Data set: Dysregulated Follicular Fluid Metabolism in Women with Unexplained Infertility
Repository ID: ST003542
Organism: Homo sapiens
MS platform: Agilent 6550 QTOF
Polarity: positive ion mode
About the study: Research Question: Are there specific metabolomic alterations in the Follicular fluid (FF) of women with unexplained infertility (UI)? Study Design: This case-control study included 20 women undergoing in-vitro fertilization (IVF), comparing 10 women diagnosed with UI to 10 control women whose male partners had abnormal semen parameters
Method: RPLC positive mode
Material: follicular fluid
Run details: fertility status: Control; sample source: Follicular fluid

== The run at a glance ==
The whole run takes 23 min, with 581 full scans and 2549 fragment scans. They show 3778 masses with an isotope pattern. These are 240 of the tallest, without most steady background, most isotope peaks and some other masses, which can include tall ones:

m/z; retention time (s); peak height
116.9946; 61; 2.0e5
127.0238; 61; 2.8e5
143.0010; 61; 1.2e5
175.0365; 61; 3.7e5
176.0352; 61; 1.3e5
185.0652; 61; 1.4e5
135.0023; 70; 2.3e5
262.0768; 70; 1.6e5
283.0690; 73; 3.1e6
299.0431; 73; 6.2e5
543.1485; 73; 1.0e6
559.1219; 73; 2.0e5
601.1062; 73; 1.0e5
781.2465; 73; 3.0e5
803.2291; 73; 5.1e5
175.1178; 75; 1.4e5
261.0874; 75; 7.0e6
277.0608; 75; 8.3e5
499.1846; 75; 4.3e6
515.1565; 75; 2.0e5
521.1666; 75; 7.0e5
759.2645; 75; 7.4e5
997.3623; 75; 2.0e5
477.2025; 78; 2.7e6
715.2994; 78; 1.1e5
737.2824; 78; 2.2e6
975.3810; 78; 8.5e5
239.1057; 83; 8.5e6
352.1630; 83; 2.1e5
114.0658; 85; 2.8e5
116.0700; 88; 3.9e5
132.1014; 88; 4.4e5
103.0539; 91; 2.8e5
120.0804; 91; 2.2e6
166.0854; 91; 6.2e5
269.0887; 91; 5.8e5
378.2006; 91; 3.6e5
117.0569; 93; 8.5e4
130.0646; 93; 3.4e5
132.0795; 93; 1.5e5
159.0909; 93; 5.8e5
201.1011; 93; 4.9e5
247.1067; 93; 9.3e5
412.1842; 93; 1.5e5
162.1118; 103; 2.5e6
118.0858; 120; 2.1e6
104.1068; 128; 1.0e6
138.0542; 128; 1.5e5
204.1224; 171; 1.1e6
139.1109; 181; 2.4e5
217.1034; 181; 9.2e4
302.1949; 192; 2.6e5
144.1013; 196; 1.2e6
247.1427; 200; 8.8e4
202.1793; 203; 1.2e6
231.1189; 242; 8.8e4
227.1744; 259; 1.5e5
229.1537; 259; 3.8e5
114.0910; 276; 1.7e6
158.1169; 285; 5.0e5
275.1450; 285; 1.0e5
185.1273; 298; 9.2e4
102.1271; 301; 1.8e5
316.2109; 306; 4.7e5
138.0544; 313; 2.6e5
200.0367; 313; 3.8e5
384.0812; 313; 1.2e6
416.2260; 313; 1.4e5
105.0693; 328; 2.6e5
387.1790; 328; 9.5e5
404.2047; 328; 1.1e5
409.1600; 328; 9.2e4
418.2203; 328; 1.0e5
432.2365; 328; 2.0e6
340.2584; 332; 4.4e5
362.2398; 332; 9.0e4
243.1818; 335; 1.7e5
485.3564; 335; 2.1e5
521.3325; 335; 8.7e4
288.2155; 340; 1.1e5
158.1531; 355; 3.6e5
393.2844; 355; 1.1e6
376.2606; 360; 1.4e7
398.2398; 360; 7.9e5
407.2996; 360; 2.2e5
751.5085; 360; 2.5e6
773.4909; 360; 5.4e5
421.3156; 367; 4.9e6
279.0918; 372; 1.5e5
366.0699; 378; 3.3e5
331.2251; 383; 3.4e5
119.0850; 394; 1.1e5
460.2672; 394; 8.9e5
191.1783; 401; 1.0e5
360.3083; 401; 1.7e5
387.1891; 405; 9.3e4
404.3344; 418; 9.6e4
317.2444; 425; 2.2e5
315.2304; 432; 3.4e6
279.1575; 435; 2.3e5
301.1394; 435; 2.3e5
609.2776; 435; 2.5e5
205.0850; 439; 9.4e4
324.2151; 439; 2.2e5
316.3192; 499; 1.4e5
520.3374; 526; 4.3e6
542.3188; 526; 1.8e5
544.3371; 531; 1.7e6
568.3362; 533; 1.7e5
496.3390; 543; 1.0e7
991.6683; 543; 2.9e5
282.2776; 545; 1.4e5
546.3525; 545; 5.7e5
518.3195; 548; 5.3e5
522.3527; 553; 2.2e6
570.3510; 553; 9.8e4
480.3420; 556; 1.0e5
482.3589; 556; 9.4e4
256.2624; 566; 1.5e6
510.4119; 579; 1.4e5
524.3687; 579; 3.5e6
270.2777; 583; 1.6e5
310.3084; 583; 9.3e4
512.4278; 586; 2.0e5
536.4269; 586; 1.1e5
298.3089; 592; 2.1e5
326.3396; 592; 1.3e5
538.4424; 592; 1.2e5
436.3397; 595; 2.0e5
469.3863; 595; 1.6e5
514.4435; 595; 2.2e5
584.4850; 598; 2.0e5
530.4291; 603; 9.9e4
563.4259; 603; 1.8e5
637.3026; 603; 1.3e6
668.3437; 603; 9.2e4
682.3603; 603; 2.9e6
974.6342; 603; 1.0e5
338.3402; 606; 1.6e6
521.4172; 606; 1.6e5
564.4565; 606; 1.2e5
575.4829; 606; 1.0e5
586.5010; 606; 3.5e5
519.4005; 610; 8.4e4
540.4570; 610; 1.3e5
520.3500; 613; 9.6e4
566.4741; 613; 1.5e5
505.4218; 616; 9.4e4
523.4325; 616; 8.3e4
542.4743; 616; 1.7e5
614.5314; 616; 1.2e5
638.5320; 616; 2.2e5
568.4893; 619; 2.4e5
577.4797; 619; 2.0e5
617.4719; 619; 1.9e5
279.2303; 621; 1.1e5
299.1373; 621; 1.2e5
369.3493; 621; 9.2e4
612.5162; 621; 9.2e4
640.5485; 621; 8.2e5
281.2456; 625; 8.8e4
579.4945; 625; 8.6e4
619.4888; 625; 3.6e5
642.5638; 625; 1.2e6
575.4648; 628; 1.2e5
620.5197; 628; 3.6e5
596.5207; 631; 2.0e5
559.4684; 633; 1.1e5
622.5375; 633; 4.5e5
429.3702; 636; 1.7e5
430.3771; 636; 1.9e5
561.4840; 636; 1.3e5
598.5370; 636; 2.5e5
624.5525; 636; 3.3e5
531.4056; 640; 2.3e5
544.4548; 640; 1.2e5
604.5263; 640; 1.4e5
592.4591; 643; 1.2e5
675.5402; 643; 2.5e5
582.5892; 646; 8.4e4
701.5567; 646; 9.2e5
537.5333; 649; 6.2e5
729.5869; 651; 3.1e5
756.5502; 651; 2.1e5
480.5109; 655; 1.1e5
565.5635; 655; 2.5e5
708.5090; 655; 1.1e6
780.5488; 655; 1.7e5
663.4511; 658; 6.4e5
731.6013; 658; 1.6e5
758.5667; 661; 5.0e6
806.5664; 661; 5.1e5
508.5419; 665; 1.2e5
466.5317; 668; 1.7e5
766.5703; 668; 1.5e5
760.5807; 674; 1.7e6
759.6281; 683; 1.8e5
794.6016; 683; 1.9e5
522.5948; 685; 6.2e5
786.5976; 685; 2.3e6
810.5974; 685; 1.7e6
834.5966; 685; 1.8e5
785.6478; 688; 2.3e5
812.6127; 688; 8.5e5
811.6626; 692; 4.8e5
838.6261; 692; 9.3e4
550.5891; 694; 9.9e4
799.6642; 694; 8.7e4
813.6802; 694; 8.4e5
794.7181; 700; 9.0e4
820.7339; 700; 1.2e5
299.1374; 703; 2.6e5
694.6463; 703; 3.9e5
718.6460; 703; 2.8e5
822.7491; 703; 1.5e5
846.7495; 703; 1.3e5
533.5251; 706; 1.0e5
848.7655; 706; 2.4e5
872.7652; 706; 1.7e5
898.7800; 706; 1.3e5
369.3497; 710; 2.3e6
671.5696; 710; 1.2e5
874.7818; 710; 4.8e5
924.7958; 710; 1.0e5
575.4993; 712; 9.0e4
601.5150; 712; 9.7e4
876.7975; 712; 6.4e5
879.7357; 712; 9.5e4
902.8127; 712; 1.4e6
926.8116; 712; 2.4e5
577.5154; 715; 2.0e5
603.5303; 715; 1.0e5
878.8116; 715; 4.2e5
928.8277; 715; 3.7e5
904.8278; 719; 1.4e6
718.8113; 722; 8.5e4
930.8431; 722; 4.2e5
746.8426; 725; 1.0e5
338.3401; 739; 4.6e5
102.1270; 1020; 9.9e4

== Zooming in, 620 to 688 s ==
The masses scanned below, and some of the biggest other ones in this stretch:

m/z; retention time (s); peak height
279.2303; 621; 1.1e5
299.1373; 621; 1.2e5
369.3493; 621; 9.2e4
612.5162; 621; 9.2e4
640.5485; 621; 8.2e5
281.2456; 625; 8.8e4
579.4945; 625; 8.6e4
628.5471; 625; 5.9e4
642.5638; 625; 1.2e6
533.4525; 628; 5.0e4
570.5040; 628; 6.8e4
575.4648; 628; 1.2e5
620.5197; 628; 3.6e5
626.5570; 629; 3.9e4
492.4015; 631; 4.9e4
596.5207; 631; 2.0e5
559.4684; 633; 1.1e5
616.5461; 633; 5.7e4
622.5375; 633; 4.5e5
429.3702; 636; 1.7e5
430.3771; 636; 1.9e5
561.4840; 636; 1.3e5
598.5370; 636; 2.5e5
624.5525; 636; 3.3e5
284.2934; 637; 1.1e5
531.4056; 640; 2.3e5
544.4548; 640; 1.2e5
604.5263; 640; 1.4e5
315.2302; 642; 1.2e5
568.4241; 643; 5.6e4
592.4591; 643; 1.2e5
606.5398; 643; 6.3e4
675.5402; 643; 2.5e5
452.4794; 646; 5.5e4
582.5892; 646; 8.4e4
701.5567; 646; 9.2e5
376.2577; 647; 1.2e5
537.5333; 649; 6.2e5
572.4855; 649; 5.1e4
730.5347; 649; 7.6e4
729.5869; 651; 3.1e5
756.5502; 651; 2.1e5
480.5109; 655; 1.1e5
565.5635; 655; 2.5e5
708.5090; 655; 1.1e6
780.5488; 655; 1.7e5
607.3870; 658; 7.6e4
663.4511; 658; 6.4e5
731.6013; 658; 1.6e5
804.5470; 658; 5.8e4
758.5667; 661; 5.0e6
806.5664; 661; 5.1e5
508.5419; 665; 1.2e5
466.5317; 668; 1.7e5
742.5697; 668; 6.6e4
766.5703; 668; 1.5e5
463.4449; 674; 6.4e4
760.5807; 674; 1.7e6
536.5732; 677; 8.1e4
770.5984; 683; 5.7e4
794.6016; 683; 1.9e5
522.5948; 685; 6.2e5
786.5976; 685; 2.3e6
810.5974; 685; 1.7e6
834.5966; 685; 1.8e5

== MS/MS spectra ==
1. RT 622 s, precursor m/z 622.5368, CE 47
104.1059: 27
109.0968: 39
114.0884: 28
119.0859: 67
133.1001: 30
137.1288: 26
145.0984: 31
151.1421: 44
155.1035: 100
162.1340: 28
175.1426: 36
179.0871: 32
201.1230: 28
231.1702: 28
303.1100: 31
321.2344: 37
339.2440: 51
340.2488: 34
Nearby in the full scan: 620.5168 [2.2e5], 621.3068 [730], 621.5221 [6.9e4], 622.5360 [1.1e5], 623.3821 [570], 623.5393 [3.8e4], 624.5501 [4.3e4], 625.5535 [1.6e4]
Small ions: 133.1001 C10H13+, 104.1059 C5H14NO+. Formula: undetermined. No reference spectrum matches.

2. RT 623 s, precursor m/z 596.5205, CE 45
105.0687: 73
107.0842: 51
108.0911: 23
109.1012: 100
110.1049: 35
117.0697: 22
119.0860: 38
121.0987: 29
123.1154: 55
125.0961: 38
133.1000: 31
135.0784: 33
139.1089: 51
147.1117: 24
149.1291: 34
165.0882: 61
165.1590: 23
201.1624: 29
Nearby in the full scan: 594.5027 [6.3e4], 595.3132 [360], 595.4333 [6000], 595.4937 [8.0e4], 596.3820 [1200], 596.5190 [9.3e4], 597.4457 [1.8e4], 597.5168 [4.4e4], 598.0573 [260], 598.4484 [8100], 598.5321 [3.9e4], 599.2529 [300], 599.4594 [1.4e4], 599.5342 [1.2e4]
Small ions: 147.1117 C6H15N2O2+, 133.1000 C10H13+, 123.1154 C9H15+, 107.0842 C8H11+, 105.0687 C8H9+. Formula: undetermined. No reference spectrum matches.

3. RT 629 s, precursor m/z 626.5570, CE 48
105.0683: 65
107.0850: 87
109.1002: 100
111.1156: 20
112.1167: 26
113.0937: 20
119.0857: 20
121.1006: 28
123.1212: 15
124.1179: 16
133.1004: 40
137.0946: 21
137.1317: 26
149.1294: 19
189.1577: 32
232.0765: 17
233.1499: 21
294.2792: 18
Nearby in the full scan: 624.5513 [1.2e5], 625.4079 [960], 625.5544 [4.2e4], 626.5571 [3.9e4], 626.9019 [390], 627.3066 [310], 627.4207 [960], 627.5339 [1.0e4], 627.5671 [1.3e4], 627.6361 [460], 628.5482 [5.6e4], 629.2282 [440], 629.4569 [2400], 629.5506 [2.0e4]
Small ions: 137.1317 C10H17+, 137.0946 C9H13O+, 133.1004 C10H13+, 121.1006 C9H13+, 111.1156 C8H15+, 109.1002 C8H13+, 107.0850 C8H11+. Formula: undetermined. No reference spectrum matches.

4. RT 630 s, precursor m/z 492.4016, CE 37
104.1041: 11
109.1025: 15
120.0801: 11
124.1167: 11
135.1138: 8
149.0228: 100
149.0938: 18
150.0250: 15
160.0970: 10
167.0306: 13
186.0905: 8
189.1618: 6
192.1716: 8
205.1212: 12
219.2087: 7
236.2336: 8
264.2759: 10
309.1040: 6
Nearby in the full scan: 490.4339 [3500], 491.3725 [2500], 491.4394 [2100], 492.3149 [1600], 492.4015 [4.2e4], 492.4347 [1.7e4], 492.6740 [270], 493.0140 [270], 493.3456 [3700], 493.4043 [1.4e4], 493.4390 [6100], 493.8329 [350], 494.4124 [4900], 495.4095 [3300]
Best ion formula, uncertain: C30H54NO4+. Class: Benzene and substituted derivatives.
Fragment ions:
  219.2087: C16H27+
  205.1212: C13H17O2+
  189.1618: C14H21+
  186.0905: C12H12NO+
  149.0228: C8H5O3+
Structure candidates for C30H50O4 [M+NH4]+, most likely first:
  0.11 Diundecyl phthalate, CCCCCCCCCCCOC(=O)c1ccccc1C(=O)OCCCCCCCCCCC
  0.89 something else

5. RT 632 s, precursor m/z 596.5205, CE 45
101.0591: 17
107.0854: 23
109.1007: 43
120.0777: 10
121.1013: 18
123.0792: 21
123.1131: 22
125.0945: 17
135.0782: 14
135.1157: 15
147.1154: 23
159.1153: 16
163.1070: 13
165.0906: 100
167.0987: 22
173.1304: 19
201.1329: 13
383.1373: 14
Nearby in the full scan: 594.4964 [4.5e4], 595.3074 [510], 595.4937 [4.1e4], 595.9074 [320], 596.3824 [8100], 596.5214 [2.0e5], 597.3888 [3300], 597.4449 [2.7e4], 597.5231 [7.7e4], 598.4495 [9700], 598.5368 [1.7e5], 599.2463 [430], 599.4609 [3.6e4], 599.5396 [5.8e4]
Small ions: 159.1153 C12H15+, 147.1154 C11H15+, 135.1157 C10H15+, 123.0792 C8H11O+, 109.1007 C8H13+, 101.0591 C5H9O2+. Formula: undetermined. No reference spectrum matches.

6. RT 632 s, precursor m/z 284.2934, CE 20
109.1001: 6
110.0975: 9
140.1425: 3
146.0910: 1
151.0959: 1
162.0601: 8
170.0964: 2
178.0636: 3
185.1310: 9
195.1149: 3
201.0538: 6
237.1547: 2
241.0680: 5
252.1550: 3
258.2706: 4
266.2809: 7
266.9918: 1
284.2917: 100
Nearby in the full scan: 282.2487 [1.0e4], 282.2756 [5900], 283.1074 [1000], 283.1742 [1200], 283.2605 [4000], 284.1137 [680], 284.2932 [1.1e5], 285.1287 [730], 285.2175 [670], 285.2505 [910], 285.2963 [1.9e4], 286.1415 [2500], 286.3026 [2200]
Best ion formula, uncertain: C18H38NO+. A better scan would help confirm this.

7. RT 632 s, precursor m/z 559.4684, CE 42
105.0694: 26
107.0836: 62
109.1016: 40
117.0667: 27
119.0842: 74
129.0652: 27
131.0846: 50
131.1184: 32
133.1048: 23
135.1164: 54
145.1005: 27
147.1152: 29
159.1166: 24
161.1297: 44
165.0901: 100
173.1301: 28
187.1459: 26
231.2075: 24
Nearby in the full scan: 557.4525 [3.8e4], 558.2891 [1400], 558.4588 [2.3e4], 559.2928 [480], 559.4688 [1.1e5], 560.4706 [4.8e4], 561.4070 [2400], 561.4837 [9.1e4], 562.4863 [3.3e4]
Small ions: 165.0901 C10H13O2+, 147.1152 C11H15+, 145.1005 C11H13+, 131.0846 C10H11+, 129.0652 C5H9N2O2+, 119.0842 C9H11+, 105.0694 C8H9+. Formula: undetermined. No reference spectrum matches.

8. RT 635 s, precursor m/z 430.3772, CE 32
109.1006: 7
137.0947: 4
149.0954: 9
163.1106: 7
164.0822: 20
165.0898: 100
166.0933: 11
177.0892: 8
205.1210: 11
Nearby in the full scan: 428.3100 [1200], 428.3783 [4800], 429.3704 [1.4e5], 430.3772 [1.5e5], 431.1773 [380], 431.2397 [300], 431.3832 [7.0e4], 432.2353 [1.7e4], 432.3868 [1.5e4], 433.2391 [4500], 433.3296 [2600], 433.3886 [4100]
Small ions: 165.0898 C10H13O2+, 163.1106 C11H15O+, 109.1006 C8H13+. Formula: undetermined. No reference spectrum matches.

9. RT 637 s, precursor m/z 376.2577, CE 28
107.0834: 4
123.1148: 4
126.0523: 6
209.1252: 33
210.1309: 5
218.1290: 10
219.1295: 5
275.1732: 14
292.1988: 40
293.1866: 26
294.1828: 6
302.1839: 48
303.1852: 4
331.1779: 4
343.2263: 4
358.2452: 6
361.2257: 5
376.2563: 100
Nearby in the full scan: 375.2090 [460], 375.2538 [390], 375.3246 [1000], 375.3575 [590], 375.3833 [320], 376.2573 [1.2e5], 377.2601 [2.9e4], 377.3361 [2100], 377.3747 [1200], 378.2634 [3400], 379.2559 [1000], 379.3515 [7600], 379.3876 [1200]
Likely formula C21H33N3O3 ([M+H]+, ion C21H34N3O3+).
Fragment ions:
  376.2563: C21H34N3O3+ (precursor)
  358.2452: C21H32N3O2+ loss of H2O
  302.1839: C17H24N3O2+ loss of C4H10O
  294.1828: C20H24NO+
  292.1988: C16H26N3O2+ loss of C5H8O
  275.1732: C16H23N2O2+
  218.1290: C14H18O2+•
Structure candidates for C21H33N3O3 [M+H]+, most likely first:
  0.62 CC(C)(C)C(=O)Nc1cc(NC(=O)C(C)(C)C)cc(NC(=O)C(C)(C)C)c1
  0.38 something else

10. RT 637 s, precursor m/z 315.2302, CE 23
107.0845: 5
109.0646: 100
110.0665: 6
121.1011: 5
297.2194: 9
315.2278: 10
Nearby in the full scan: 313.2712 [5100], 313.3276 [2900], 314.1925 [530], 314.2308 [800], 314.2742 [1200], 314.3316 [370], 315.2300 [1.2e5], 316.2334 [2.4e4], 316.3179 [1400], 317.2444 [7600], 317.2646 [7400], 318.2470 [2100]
Tentatively progesterone, CC(=O)C1CCC2C3CCC4=CC(=O)CCC4(C)C3CCC12C (C21H30O2, [M+H]+).
Fragment ions:
  315.2278: C21H31O2+ (precursor)
  297.2194: C21H29O+ loss of H2O
  121.1011: C9H13+
  109.0646: C7H9O+
  107.0845: C8H11+
Structure candidates for C21H30O2 [M+H]+, most likely first:
  0.57 progesterone, CC(=O)C1CCC2C3CCC4=CC(=O)CCC4(C)C3CCC12C
  0.08 C=C1CCC(O)CC1=CC=C1CCCC2(C)C(C(C)=O)CCC12
  0.07 CC(=O)C1CCC2C1CCC1(C)C2CCC2=CC(=O)CCC21C
  0.04 CC(C)C12CCC3C(CCC4=CC(=O)CCC43C)C1CCC2=O
  0.24 something else

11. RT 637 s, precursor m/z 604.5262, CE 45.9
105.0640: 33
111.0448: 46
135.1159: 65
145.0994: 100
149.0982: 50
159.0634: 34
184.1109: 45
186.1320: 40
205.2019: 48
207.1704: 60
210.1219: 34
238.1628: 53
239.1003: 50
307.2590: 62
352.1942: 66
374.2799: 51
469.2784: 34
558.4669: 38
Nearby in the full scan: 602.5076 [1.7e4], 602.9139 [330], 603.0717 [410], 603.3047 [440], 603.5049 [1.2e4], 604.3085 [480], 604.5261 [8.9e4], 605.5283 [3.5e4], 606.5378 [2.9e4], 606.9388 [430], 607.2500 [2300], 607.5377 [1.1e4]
Best ion formula, uncertain: C38H70NO4+. Some main peaks are unassigned, so the spectrum may be mixed.

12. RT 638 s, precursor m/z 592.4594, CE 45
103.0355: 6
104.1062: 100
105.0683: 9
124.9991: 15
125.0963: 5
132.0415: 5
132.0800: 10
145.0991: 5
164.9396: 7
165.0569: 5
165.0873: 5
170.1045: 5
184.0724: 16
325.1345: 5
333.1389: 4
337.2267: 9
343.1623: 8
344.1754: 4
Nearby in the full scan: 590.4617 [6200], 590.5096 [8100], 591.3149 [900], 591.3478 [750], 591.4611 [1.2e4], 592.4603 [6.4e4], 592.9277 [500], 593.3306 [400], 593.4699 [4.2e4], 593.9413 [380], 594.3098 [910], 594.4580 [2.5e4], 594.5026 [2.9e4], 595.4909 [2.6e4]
Small ions: 132.0800 C9H10N+, 104.1062 C5H14NO+. Formula: undetermined. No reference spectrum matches.

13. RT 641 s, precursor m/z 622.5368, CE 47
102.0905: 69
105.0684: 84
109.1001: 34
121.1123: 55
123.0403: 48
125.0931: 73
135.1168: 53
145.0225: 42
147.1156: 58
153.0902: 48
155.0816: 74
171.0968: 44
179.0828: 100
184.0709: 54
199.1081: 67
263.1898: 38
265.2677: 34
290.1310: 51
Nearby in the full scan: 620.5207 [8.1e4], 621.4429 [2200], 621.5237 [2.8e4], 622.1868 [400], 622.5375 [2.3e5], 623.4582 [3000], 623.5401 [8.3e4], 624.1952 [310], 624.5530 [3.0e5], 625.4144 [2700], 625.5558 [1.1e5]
Small ions: 153.0902 C9H13O2+, 147.1156 C11H15+, 109.1001 C8H13+, 102.0905 C5H12NO+. Formula: undetermined. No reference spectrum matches.

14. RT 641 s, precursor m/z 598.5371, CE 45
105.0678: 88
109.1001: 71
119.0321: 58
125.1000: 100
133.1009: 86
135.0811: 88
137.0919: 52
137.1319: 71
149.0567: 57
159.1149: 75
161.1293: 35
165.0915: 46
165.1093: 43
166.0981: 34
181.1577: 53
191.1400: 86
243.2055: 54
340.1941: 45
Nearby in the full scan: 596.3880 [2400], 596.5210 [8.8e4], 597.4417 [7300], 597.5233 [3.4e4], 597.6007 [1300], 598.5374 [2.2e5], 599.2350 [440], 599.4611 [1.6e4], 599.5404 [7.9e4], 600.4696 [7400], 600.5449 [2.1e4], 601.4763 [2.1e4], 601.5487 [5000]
Small ions: 109.1001 C8H13+. Formula: undetermined. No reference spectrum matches.

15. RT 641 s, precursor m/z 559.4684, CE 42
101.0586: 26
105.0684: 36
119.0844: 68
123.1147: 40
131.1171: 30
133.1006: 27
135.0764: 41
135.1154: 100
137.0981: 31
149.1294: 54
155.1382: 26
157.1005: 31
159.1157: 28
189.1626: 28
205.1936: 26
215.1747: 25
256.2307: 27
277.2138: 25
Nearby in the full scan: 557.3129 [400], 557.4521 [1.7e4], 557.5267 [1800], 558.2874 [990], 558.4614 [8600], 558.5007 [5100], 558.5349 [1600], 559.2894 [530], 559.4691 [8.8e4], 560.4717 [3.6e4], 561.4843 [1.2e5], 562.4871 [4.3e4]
Best ion formula, uncertain: C36H63O4+. Some main peaks are unassigned, so the spectrum may be mixed.

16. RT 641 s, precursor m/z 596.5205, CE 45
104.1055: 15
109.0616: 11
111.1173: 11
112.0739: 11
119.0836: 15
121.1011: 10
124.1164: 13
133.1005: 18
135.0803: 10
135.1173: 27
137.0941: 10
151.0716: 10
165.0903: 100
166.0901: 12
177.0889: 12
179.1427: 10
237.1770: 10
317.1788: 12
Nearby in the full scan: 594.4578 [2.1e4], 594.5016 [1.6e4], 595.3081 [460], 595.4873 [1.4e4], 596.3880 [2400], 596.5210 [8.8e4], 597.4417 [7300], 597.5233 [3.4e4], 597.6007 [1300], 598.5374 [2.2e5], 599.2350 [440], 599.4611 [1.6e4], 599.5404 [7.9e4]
Small ions: 133.1005 C10H13+. Formula: undetermined. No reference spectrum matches.

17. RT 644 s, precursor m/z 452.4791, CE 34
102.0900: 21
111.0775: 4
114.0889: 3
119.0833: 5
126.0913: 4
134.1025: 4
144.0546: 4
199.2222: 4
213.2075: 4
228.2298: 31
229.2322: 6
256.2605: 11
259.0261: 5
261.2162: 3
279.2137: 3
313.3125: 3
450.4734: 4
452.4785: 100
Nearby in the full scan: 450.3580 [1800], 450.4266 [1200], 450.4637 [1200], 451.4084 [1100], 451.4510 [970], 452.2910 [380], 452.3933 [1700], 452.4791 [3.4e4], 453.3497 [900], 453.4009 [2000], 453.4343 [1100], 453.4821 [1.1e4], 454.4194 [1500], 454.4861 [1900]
Small ions: 144.0546 C8H6N3+, 102.0900 C5H12NO+. Formula: undetermined. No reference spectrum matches.

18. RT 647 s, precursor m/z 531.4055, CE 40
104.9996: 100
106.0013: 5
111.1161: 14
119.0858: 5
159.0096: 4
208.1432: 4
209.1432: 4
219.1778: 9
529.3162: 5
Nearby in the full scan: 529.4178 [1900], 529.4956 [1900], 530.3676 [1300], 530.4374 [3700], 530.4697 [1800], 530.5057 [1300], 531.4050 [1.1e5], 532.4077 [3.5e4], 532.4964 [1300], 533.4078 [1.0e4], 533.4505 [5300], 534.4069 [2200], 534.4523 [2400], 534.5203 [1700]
Likely formula C30H58O5S ([M+H]+, ion C30H59O5S+). A better scan would help confirm this.
Fragment ions:
  159.0096: C6H7O3S+
  111.1161: C8H15+
  104.9996: C3H5O2S+
Structure candidates for C30H58O5S [M+H]+, most likely first:
  0.29 Didodecyl 3,3'-sulphinylbispropionate, CCCCCCCCCCCCOC(=O)CC[S+]([O-])CCC(=O)OCCCCCCCCCCCC
  0.03 CCCCCCCCCCCCOC(=O)CCSCC(O)C(=O)OCCCCCCCCCCCC
  0.68 something else

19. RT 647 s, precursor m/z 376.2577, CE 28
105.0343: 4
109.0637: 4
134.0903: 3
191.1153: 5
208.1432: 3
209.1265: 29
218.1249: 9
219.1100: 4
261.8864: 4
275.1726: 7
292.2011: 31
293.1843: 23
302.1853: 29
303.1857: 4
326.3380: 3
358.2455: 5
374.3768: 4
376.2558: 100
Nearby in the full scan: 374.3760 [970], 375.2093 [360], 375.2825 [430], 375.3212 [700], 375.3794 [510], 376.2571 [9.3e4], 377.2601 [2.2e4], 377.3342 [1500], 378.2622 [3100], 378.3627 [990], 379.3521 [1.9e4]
Likely formula C21H33N3O3 ([M+H]+, ion C21H34N3O3+).
Fragment ions:
  376.2558: C21H34N3O3+ (precursor)
  358.2455: C21H32N3O2+ loss of H2O
  302.1853: C19H26O3+•
  293.1843: C16H25N2O3+ loss of C5H9N
  292.2011: C18H28O3+•
  275.1726: C16H23N2O2+
  209.1265: C11H17N2O2+
  208.1432: C11H18N3O+
  109.0637: C7H9O+
Structure candidates for C21H33N3O3 [M+H]+, most likely first:
  0.62 CC(C)(C)C(=O)Nc1cc(NC(=O)C(C)(C)C)cc(NC(=O)C(C)(C)C)c1
  0.38 something else

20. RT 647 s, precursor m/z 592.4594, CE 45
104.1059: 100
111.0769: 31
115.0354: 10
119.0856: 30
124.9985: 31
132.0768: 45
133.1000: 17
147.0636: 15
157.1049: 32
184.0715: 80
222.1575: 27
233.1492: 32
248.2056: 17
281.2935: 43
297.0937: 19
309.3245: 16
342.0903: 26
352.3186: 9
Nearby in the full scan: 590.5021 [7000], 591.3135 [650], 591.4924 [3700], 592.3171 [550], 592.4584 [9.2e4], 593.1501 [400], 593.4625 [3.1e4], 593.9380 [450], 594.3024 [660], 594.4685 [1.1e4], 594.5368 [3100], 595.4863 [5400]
Small ions: 133.1000 C10H13+, 104.1059 C5H14NO+. Formula: undetermined. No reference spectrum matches.

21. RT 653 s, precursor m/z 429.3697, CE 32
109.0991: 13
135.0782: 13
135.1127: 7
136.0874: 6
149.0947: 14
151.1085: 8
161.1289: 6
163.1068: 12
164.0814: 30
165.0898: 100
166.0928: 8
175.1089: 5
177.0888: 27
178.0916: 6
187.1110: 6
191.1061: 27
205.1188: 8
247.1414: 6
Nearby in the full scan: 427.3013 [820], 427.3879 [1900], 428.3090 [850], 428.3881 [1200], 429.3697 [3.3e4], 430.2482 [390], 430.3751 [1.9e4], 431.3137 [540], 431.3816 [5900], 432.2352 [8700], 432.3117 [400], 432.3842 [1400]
Composition C29H49O2+; not identified further.
Fragment ions:
  191.1061: C12H15O2+
  187.1110: C13H15O+
  177.0888: C11H13O2+
  165.0898: C10H13O2+
  164.0814: C10H12O2+•
  149.0947: C10H13O+

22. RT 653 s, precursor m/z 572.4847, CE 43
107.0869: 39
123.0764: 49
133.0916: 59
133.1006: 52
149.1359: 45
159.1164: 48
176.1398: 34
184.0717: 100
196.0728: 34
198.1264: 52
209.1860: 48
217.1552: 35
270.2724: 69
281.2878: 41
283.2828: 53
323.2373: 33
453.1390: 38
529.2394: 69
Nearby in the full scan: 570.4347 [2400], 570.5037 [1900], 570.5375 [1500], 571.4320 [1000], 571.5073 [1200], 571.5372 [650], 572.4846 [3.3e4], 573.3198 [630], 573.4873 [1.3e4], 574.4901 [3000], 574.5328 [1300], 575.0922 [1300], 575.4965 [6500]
Small ions: 133.1006 C10H13+. Formula: undetermined. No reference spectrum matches.

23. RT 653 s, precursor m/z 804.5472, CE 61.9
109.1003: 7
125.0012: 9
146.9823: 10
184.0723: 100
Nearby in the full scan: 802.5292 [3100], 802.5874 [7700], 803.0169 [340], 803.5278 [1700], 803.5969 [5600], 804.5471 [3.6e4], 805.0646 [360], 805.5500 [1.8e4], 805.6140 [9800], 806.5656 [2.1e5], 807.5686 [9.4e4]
Lipid PC 38:7 (C46H78NO8P, [M+H]+); chains and positions are not fixed.
Fragment ions:
  184.0723: C5H15NO4P+
  146.9823: C4H4O4P+
  109.1003: C8H13+

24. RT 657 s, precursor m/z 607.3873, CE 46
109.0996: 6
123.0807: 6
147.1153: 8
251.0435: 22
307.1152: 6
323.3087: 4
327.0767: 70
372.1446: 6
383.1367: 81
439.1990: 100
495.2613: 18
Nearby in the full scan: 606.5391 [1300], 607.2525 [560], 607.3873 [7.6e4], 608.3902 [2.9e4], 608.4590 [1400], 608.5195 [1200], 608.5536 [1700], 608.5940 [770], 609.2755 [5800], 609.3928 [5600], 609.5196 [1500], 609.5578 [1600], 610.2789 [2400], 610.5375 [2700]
Likely formula C38H55O4P ([M+H]+, ion C38H56O4P+). Class: Organic phosphoric acids and derivatives.
Fragment ions:
  495.2613: C30H40O4P+
  439.1990: C26H32O4P+
  383.1367: C22H24O4P+
  147.1153: C11H15+
  109.0996: C8H13+
Structure candidates for C38H55O4P [M+H]+, most likely first:
  0.16 CC(C)(C)c1ccc(OP(=O)(Oc2ccc(C(C)(C)C)cc2C(C)(C)C)Oc2ccc(C(C)(C)C)cc2C(C)(C)C)cc1 (in silico)
  0.05 (2-tert-butylphenyl) bis(2,4-ditert-butylphenyl) phosphate, CC(C)(C)c1ccc(OP(=O)(Oc2ccccc2C(C)(C)C)Oc2ccc(C(C)(C)C)cc2C(C)(C)C)c(C(C)(C)C)c1
  0.79 something else

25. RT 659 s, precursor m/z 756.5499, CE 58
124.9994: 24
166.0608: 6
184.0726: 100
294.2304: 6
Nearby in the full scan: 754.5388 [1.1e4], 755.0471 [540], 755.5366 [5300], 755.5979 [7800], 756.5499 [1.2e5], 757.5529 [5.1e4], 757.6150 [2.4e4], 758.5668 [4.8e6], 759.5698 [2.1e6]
PC 34:3, C42H78NO8P, [M+H]+; phosphatidylcholine by its class-specific fragments.
Fragment ions:
  184.0726: C5H15NO4P+
  166.0608: C5H13NO3P+
  124.9994: C2H6O4P+

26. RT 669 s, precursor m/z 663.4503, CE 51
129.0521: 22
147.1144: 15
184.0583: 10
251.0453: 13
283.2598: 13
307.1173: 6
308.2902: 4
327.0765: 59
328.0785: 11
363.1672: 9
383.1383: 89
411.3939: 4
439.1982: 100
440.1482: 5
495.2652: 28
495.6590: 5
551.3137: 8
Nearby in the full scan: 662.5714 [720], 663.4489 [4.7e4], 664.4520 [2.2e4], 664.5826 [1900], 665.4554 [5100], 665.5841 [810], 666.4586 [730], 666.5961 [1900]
Likely formula C42H63O4P ([M+H]+, ion C42H64O4P+).

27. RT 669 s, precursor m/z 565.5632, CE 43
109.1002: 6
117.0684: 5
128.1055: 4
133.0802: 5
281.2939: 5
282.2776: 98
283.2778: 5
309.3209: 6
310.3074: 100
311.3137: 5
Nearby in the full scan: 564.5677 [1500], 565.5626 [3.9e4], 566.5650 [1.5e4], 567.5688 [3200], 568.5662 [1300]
Likely N-[2-(hexadecanoylamino)ethyl]octadecanamide, CCCCCCCCCCCCCCCCCC(=O)NCCNC(=O)CCCCCCCCCCCCCCC or a close isomer (C36H72N2O2, [M+H]+).
Fragment ions:
  310.3074: C20H40NO+
  282.2776: C18H36NO+
  128.1055: C7H14NO+
  117.0684: C9H9+
  109.1002: C8H13+

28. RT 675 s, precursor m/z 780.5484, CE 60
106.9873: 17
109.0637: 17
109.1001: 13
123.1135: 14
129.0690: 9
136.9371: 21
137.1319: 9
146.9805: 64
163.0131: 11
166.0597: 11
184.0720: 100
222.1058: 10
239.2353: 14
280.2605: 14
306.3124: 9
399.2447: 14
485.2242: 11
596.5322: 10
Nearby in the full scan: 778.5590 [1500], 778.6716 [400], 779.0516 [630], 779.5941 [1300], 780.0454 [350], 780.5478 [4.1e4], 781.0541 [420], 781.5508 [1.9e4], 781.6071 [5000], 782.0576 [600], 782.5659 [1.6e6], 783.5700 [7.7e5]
Lipid PC 36:5 (C44H78NO8P, [M+H]+); chains and positions are not fixed.

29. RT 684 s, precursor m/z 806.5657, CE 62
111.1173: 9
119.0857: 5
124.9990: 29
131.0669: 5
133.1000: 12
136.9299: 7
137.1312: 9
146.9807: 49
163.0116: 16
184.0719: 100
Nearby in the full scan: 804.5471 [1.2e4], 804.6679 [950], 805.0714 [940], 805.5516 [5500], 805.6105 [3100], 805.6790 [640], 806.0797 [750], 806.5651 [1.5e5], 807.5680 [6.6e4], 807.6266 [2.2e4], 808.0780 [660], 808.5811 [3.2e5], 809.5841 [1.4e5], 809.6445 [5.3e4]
Likely the lipid PC 38:6 (C46H80NO8P, [M+H]+). A better scan would help confirm this.
Fragment ions:
  184.0719: C5H15NO4P+
  137.1312: C10H17+
  133.1000: C10H13+
  124.9990: C2H6O4P+

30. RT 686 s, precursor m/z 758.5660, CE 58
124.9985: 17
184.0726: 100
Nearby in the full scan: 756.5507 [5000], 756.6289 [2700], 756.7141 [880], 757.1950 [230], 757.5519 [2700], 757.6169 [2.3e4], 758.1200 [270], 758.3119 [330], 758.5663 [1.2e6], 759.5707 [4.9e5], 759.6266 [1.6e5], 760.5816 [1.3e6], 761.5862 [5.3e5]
Fragments are those of a phosphatidylcholine. Mass fits PC 34:2, C42H80NO8P, as [M+H]+. Only the total of carbons and double bonds is known.
Fragment ions:
  184.0726: C5H15NO4P+
  124.9985: C2H6O4P+

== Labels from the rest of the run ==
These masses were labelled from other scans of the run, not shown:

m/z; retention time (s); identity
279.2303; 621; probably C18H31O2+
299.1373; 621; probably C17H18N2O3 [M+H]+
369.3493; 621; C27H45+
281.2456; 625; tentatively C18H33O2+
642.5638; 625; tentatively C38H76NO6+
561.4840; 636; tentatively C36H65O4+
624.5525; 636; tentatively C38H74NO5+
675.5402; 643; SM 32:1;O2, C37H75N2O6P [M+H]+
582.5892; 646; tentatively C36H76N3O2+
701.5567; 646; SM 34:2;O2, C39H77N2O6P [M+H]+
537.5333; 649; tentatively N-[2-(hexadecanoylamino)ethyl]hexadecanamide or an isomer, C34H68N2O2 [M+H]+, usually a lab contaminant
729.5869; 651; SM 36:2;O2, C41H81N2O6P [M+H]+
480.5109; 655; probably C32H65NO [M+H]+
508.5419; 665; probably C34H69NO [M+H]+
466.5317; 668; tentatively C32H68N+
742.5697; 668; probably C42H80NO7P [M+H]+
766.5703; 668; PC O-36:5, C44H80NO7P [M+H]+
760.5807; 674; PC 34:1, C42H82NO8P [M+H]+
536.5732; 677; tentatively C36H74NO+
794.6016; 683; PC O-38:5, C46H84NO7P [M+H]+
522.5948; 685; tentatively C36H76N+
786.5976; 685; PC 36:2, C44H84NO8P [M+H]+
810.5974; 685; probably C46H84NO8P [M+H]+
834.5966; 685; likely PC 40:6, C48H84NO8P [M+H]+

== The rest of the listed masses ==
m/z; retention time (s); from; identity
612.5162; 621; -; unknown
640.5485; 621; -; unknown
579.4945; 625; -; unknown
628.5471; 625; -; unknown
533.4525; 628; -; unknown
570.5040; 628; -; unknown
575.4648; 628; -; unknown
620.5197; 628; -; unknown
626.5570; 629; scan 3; unknown
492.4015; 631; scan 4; tentatively C30H54NO4+
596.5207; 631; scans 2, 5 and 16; unknown
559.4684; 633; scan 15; tentatively C36H63O4+ (the spectrum may be mixed)
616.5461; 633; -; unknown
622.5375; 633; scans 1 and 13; unknown
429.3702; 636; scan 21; C29H49O2+
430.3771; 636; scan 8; unknown
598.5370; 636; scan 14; unknown
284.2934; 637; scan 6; tentatively C18H38NO+
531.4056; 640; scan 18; probably C30H58O5S [M+H]+
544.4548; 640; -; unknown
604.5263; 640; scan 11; tentatively C38H70NO4+ (the spectrum may be mixed)
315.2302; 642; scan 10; tentatively progesterone, C21H30O2 [M+H]+
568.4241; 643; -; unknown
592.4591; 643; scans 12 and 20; unknown
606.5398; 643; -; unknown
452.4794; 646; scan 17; unknown
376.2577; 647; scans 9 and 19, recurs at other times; probably C21H33N3O3 [M+H]+ (perhaps background, or a peak's tail)
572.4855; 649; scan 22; unknown
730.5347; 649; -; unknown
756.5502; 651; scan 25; PC 34:3, C42H78NO8P [M+H]+
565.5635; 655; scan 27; likely N-[2-(hexadecanoylamino)ethyl]octadecanamide or an isomer, C36H72N2O2 [M+H]+, usually a lab contaminant
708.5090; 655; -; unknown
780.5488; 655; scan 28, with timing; likely PC 36:5, C44H78NO8P [M+H]+, though it may just be [M+Na]+ of the molecule that gives 758.5667 (PC 34:2)
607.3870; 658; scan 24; probably C38H55O4P [M+H]+
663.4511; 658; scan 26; probably C42H63O4P [M+H]+
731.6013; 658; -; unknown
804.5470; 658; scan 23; PC 38:7, C46H78NO8P [M+H]+
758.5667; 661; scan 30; PC 34:2, C42H80NO8P [M+H]+
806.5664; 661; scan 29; likely PC 38:6, C46H80NO8P [M+H]+
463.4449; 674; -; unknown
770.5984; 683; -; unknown